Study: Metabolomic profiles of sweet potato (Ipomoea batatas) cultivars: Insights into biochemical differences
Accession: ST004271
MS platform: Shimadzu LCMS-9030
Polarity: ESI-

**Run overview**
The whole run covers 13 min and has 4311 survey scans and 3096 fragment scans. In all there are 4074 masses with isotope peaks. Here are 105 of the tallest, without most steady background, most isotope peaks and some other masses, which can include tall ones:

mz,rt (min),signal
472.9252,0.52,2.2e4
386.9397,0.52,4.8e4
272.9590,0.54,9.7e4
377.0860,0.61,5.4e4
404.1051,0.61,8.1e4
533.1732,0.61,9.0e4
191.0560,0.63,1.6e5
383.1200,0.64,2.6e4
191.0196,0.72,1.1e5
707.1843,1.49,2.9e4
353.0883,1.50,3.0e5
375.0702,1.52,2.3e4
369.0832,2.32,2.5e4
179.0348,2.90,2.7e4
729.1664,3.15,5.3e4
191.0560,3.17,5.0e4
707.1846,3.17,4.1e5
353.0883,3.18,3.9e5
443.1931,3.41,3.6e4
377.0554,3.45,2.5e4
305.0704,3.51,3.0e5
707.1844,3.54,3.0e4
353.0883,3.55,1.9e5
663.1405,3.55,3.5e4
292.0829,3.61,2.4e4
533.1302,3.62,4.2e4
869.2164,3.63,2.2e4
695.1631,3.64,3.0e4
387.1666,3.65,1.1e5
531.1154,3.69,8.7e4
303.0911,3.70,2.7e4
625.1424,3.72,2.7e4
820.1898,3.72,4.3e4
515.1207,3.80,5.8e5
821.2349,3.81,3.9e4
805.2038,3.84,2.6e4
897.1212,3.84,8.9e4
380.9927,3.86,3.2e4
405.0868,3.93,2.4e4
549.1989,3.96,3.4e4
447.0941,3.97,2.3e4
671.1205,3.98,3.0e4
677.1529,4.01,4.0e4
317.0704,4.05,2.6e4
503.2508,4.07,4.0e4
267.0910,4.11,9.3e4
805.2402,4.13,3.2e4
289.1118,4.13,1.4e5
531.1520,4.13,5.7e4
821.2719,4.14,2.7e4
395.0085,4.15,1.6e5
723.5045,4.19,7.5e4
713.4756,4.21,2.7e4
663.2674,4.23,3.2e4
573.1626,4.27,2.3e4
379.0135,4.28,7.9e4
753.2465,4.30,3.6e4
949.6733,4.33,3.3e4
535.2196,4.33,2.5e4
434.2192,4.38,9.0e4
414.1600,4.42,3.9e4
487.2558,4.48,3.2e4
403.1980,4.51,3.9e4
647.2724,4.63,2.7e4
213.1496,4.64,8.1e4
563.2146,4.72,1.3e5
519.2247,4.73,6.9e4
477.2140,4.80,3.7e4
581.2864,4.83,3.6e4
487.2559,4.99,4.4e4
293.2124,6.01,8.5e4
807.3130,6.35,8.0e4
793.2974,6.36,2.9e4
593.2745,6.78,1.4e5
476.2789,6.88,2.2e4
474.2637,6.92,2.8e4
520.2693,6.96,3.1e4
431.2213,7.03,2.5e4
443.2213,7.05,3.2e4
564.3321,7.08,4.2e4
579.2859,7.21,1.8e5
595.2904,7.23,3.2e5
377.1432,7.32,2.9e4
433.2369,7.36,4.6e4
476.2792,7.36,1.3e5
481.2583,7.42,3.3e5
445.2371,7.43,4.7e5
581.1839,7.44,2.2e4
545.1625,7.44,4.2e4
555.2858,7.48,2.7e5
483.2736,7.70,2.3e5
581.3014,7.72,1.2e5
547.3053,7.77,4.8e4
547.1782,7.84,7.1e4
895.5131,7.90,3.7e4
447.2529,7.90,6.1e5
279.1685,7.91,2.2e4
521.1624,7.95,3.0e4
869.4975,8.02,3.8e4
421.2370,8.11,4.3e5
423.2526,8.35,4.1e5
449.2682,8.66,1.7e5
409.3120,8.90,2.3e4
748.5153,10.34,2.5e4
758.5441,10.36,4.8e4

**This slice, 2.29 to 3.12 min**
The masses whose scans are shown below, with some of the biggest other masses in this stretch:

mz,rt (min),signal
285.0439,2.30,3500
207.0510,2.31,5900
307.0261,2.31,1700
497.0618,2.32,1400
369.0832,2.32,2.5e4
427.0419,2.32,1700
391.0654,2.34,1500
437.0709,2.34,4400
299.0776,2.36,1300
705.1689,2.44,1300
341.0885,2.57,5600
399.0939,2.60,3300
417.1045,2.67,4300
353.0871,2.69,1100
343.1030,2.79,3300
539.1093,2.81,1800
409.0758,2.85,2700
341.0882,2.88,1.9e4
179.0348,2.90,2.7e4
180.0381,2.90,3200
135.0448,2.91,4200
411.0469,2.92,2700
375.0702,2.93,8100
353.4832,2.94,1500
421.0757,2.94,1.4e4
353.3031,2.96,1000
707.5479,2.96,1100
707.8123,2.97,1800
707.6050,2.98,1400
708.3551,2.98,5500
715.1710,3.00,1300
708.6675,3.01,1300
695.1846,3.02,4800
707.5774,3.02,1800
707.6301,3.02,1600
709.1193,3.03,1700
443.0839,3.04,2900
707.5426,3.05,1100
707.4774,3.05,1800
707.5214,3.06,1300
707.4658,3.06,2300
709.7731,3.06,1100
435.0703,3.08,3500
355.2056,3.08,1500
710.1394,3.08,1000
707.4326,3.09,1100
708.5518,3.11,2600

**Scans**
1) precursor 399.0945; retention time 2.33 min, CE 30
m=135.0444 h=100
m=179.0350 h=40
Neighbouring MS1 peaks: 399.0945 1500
Best ion formula, uncertain: C17H19O11-.
Fragment ions:
m/z 135.0444 C8H7O2-
m/z 179.0350 C9H7O4-

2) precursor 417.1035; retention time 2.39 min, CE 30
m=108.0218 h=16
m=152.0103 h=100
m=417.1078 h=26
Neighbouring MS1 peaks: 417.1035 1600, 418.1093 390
Best ion formula, uncertain: C17H21O12-. A better scan would help confirm this.

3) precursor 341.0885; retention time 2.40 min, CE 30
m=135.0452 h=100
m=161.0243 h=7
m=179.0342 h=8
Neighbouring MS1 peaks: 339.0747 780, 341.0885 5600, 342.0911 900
[M-H]- of C15H18O9; probably Caffeic acid hexoside, O=C(C=Cc1ccc(O)c(O)c1)OC1OC(CO)C(O)C(O)C1O or a near isomer.
Chance of each structure for C15H18O9 [M-H]-:
Caffeic acid hexoside, O=C(C=Cc1ccc(O)c(O)c1)OC1OC(CO)C(O)C(O)C1O, p=13%
O=C(C=Cc1ccc(O)c(O)c1)OC1C(O)C(O)C(O)C(O)C1O, p=5%
O=CC(OC(=O)C=Cc1ccc(O)c(O)c1)C(O)C(O)C(O)CO, p=5%
Glucocaffeic acid, O=C(O)C=Cc1ccc(OC2OC(CO)C(O)C(O)C2O)c(O)c1, p=4%
Caffeic acid 3-glucoside, O=C(O)C=Cc1ccc(O)c(OC2OC(CO)C(O)C(O)C2O)c1, p=3%
not listed, p=70%
Fragment ions:
m/z 135.0452 C8H7O2-
m/z 161.0243 C9H5O3-
m/z 179.0342 C9H7O4-

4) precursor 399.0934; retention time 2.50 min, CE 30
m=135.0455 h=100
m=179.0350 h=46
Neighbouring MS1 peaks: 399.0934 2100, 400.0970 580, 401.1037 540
Best ion formula, uncertain: C17H19O11-.
Fragment ions:
m/z 135.0455 C8H7O2-
m/z 179.0350 C9H7O4-

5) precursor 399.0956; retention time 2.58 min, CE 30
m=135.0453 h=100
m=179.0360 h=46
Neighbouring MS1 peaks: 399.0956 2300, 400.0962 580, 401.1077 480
Best ion formula, uncertain: C17H19O11-.
Fragment ions:
m/z 135.0453 C8H7O2-

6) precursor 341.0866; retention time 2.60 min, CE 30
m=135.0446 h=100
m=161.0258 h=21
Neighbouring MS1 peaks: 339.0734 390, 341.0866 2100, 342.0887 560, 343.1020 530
Ion C15H17O9-, likely [M-H]- of C15H18O9; structure open.
Chance of each structure for C15H18O9 [M-H]-:
Caffeic acid hexoside, O=C(C=Cc1ccc(O)c(O)c1)OC1OC(CO)C(O)C(O)C1O, p=22%
O=CC(OC(=O)C=Cc1ccc(O)c(O)c1)C(O)C(O)C(O)CO, p=8%
not listed, p=70%
Fragment ions:
m/z 135.0446 C8H7O2-

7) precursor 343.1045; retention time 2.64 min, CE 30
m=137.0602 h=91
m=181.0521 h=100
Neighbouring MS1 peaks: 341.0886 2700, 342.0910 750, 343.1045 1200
Best ion formula, uncertain: C15H19O9-.

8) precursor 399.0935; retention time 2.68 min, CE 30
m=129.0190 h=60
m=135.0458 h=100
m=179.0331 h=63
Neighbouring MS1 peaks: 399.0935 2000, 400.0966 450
Best ion formula, uncertain: C17H19O11-.
Fragment ions:
m/z 129.0190 C5H5O4-
m/z 135.0458 C8H7O2-

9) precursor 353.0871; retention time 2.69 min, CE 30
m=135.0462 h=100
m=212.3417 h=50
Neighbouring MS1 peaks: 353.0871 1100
Composition C16H17O9-; not identified further. A better scan would help confirm this.

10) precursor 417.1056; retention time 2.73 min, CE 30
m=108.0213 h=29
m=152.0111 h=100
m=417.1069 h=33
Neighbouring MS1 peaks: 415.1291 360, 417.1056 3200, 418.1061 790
Tentatively O=C(O)c1cc(OC2OCC(O)C(O)C2OC2OCC(O)(CO)C2O)ccc1O or a related isomer (C17H22O12, [M-H]-). Likely class: Organooxygen compounds.
Chance of each structure for C17H22O12 [M-H]-:
O=C(O)c1cc(OC2OCC(O)C(O)C2OC2OCC(O)(CO)C2O)ccc1O, p=30%
not listed, p=70%
Fragment ions:
m/z 108.0213 C6H4O2-•
m/z 152.0111 C7H4O4-•
m/z 417.1069 precursor

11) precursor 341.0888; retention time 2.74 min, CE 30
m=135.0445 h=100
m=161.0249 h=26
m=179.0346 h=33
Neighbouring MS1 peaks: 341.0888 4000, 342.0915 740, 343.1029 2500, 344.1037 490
[M-H]- of C15H18O9; probably Caffeic acid hexoside, O=C(C=Cc1ccc(O)c(O)c1)OC1OC(CO)C(O)C(O)C1O or a near isomer.
Chance of each structure for C15H18O9 [M-H]-:
Caffeic acid hexoside, O=C(C=Cc1ccc(O)c(O)c1)OC1OC(CO)C(O)C(O)C1O, p=13%
O=C(C=Cc1ccc(O)c(O)c1)OC1C(O)C(O)C(O)C(O)C1O, p=5%
O=CC(OC(=O)C=Cc1ccc(O)c(O)c1)C(O)C(O)C(O)CO, p=5%
Glucocaffeic acid, O=C(O)C=Cc1ccc(OC2OC(CO)C(O)C(O)C2O)c(O)c1, p=4%
Caffeic acid 3-glucoside, O=C(O)C=Cc1ccc(O)c(OC2OC(CO)C(O)C(O)C2O)c1, p=3%
not listed, p=70%
Fragment ions:
m/z 135.0445 C8H7O2-
m/z 161.0249 C9H5O3-
m/z 179.0346 C9H7O4-

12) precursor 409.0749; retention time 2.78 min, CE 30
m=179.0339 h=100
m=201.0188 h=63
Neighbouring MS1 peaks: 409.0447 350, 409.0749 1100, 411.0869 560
Elutes with scan 11, and the two masses fit one molecule, C15H18O9, as [M-H]- there and [M-H+HCOONa]- here. Tentatively Caffeic acid hexoside, O=C(C=Cc1ccc(O)c(O)c1)OC1OC(CO)C(O)C(O)C1O or a related isomer (C15H18O9, [M-H+HCOONa]-). Another ion of the same compound would help confirm this.
Fragment ions:
m/z 179.0339 C9H7O4-

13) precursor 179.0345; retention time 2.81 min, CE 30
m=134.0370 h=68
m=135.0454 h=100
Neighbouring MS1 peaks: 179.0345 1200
Elutes with scan 11, whose fragments include this mass, so it may be a piece formed before the scan. Without that clue: Likely Caffeic acid, O=C(O)C=Cc1ccc(O)c(O)c1 (C9H8O4, [M-H]-).
Chance of each structure for C9H8O4 [M-H]-:
Caffeic acid, O=C(O)C=Cc1ccc(O)c(O)c1, p=73%
not listed, p=27%
Fragment ions:
m/z 134.0370 C8H6O2-•
m/z 135.0454 C8H7O2- (loss of CO2)

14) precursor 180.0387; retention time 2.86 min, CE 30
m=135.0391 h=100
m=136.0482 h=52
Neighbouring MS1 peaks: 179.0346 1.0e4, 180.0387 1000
Composition C9H7O4-; not identified further. What was isolated is the M+1 isotope of that ion.

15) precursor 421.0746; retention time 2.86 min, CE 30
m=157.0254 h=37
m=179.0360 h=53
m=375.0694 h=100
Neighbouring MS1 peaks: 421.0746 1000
Best ion formula, uncertain: C17H18NaO11-. Another ion of the same compound would help confirm this.
Fragment ions:
m/z 375.0694 C16H16NaO9- (loss of CH2O2)

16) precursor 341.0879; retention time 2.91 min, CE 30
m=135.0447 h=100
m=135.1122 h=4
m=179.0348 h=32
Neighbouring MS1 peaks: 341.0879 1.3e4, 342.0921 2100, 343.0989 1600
Ion C15H17O9-, likely [M-H]- of C15H18O9; structure open. Likely class: Organooxygen compounds.
Chance of each structure for C15H18O9 [M-H]-:
Glucocaffeic acid, O=C(O)C=Cc1ccc(OC2OC(CO)C(O)C(O)C2O)c(O)c1, p=10%
Caffeic acid hexoside, O=C(C=Cc1ccc(O)c(O)c1)OC1OC(CO)C(O)C(O)C1O, p=10%
Caffeic acid 3-glucoside, O=C(O)C=Cc1ccc(O)c(OC2OC(CO)C(O)C(O)C2O)c1, p=6%
not listed, p=74%
Fragment ions:
m/z 135.0447 C8H7O2-
m/z 179.0348 C9H7O4-

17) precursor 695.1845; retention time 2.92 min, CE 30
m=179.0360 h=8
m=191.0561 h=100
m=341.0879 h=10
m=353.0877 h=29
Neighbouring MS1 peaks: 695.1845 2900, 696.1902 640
Ion C31H35O18-, likely [M-H]- of C31H36O18; structure open.
Fragment ions:
m/z 191.0561 C7H11O6-
m/z 341.0879 C15H17O9-
m/z 353.0877 C16H17O9-

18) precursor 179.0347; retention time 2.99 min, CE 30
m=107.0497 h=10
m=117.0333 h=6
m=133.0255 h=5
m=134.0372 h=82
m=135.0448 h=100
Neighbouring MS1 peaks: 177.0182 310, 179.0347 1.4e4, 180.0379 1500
This mass peaks at the same time as that of scan 11, whose fragments include this mass, so it may be a piece formed before the scan. From this scan alone: Likely Caffeic acid, O=C(O)C=Cc1ccc(O)c(O)c1 (C9H8O4, [M-H]-).
Chance of each structure for C9H8O4 [M-H]-:
Caffeic acid, O=C(O)C=Cc1ccc(O)c(O)c1, p=73%
not listed, p=27%
Fragment ions:
m/z 107.0497 C7H7O- (loss of C2O3)
m/z 134.0372 C8H6O2-•
m/z 135.0448 C8H7O2- (loss of CO2)

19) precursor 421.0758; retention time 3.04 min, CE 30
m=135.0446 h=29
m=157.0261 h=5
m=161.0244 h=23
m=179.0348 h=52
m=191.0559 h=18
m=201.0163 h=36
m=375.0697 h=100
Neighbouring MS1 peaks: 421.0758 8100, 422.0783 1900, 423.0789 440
Best ion formula, uncertain: C17H18NaO11-. Another ion of the same compound would help confirm this.
Fragment ions:
m/z 135.0446 C8H7O2-
m/z 157.0261 C8H6NaO2-
m/z 161.0244 C9H5O3-
m/z 179.0348 C9H7O4-
m/z 191.0559 C7H11O6-
m/z 201.0163 C9H6NaO4-
m/z 375.0697 C16H16NaO9- (loss of CH2O2)

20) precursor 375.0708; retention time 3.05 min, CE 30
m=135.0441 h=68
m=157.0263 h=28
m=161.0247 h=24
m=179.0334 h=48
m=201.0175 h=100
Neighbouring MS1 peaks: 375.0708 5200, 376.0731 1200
Comes out with scan 15, whose fragments include this mass, so it may be a piece formed before the scan. Going by this scan only: Likely Chlorogenic Acid, O=C(C=Cc1ccc(O)c(O)c1)OC1CC(O)(C(=O)O)CC(O)C1O (C16H18O9, [M+Na-2H]-). Likely class: Cinnamic acids and derivatives. Another ion of the same compound would help confirm this.
Fragment ions:
m/z 135.0441 C8H7O2- (*C=Cc1ccc(O)c(O)c1)
m/z 157.0263 C8H6NaO2-
m/z 161.0247 C9H5O3- (*C(=O)C=Cc1ccc(O)c(O)c1)
m/z 179.0334 C7H8NaO4-
m/z 201.0175 C9H6NaO4-

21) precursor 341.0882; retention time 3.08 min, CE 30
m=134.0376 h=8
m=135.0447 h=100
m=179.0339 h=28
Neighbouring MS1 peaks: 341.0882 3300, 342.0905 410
Ion C15H17O9-, likely [M-H]- of C15H18O9; structure open. Likely class: Organooxygen compounds.
Chance of each structure for C15H18O9 [M-H]-:
Glucocaffeic acid, O=C(O)C=Cc1ccc(OC2OC(CO)C(O)C(O)C2O)c(O)c1, p=10%
Caffeic acid hexoside, O=C(C=Cc1ccc(O)c(O)c1)OC1OC(CO)C(O)C(O)C1O, p=10%
Caffeic acid 3-glucoside, O=C(O)C=Cc1ccc(O)c(OC2OC(CO)C(O)C(O)C2O)c1, p=6%
not listed, p=74%
Fragment ions:
m/z 135.0447 C8H7O2-
m/z 179.0339 C9H7O4-

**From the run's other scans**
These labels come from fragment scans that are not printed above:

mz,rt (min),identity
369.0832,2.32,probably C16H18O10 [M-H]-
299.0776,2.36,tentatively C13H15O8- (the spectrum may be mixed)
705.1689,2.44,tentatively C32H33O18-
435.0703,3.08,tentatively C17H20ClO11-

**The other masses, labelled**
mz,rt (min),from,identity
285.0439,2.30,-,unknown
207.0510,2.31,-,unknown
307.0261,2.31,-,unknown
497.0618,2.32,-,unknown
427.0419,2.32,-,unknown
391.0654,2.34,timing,probably [M+Na-2H]- of the molecule that gives 369.0832 (C16H18O10)
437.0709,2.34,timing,probably [M-H+HCOONa]- of the molecule that gives 369.0832 (C16H18O10)
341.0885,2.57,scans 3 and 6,"likely Caffeic acid hexoside or an isomer, C15H18O9 [M-H]-"
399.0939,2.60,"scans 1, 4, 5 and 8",tentatively C17H19O11-
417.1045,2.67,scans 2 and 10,"tentatively O=C(O)c1cc(OC2OCC(O)C(O)C2OC2OCC(O)(CO)C2O)ccc1O or an isomer, C17H22O12 [M-H]-"
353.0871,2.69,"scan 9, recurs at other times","probably C16H17O9- (perhaps background, or a peak's tail)"
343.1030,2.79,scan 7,tentatively C15H19O9-
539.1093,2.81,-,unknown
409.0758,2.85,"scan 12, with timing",probably [M-H+HCOONa]- of the molecule that gives 341.0882 (likely Caffeic acid hexoside or an isomer)
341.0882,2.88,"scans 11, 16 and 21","likely Caffeic acid hexoside or an isomer, C15H18O9 [M-H]-"
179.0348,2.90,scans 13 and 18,"likely Caffeic acid, C9H8O4 [M-H]-"
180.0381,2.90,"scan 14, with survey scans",probably an isotope peak of 179.0348
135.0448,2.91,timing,probably an in-source fragment of the molecule that gives 179.0348 (likely Caffeic acid)
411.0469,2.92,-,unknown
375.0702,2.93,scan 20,"likely Chlorogenic Acid, C16H18O9 [M+Na-2H]-"
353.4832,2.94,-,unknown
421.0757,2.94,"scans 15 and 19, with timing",probably [M-H+HCOONa]- of the molecule that gives 375.0702 (likely Chlorogenic Acid)
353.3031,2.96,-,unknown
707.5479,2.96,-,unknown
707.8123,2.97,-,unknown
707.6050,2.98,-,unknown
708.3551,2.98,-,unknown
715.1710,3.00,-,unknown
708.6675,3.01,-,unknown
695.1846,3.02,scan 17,probably C31H36O18 [M-H]-
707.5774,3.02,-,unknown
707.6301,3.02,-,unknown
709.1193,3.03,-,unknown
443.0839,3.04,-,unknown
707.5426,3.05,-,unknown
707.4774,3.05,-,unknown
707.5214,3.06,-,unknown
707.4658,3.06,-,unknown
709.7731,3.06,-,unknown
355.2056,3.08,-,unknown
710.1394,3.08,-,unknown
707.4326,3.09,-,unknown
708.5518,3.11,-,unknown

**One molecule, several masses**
- At 2.32 min, 3 masses probably come from one molecule, C16H18O10: 369.0832 [M-H]-, 391.0654 [M+Na-2H]- and 437.0709 [M-H+HCOONa]-.
- At 2.88 min, 2 masses probably come from one molecule, likely Caffeic acid hexoside or an isomer (C15H18O9): 341.0882 [M-H]- and 409.0758 [M-H+HCOONa]-.
- At 2.90 min, 2 masses probably come from one molecule, likely Caffeic acid (C9H8O4): 179.0348 [M-H]- and 135.0448 fragment.
- At 2.93 min, 2 masses probably come from one molecule, likely Chlorogenic Acid (C16H18O9): 375.0702 [M+Na-2H]- and 421.0757 [M-H+HCOONa]-.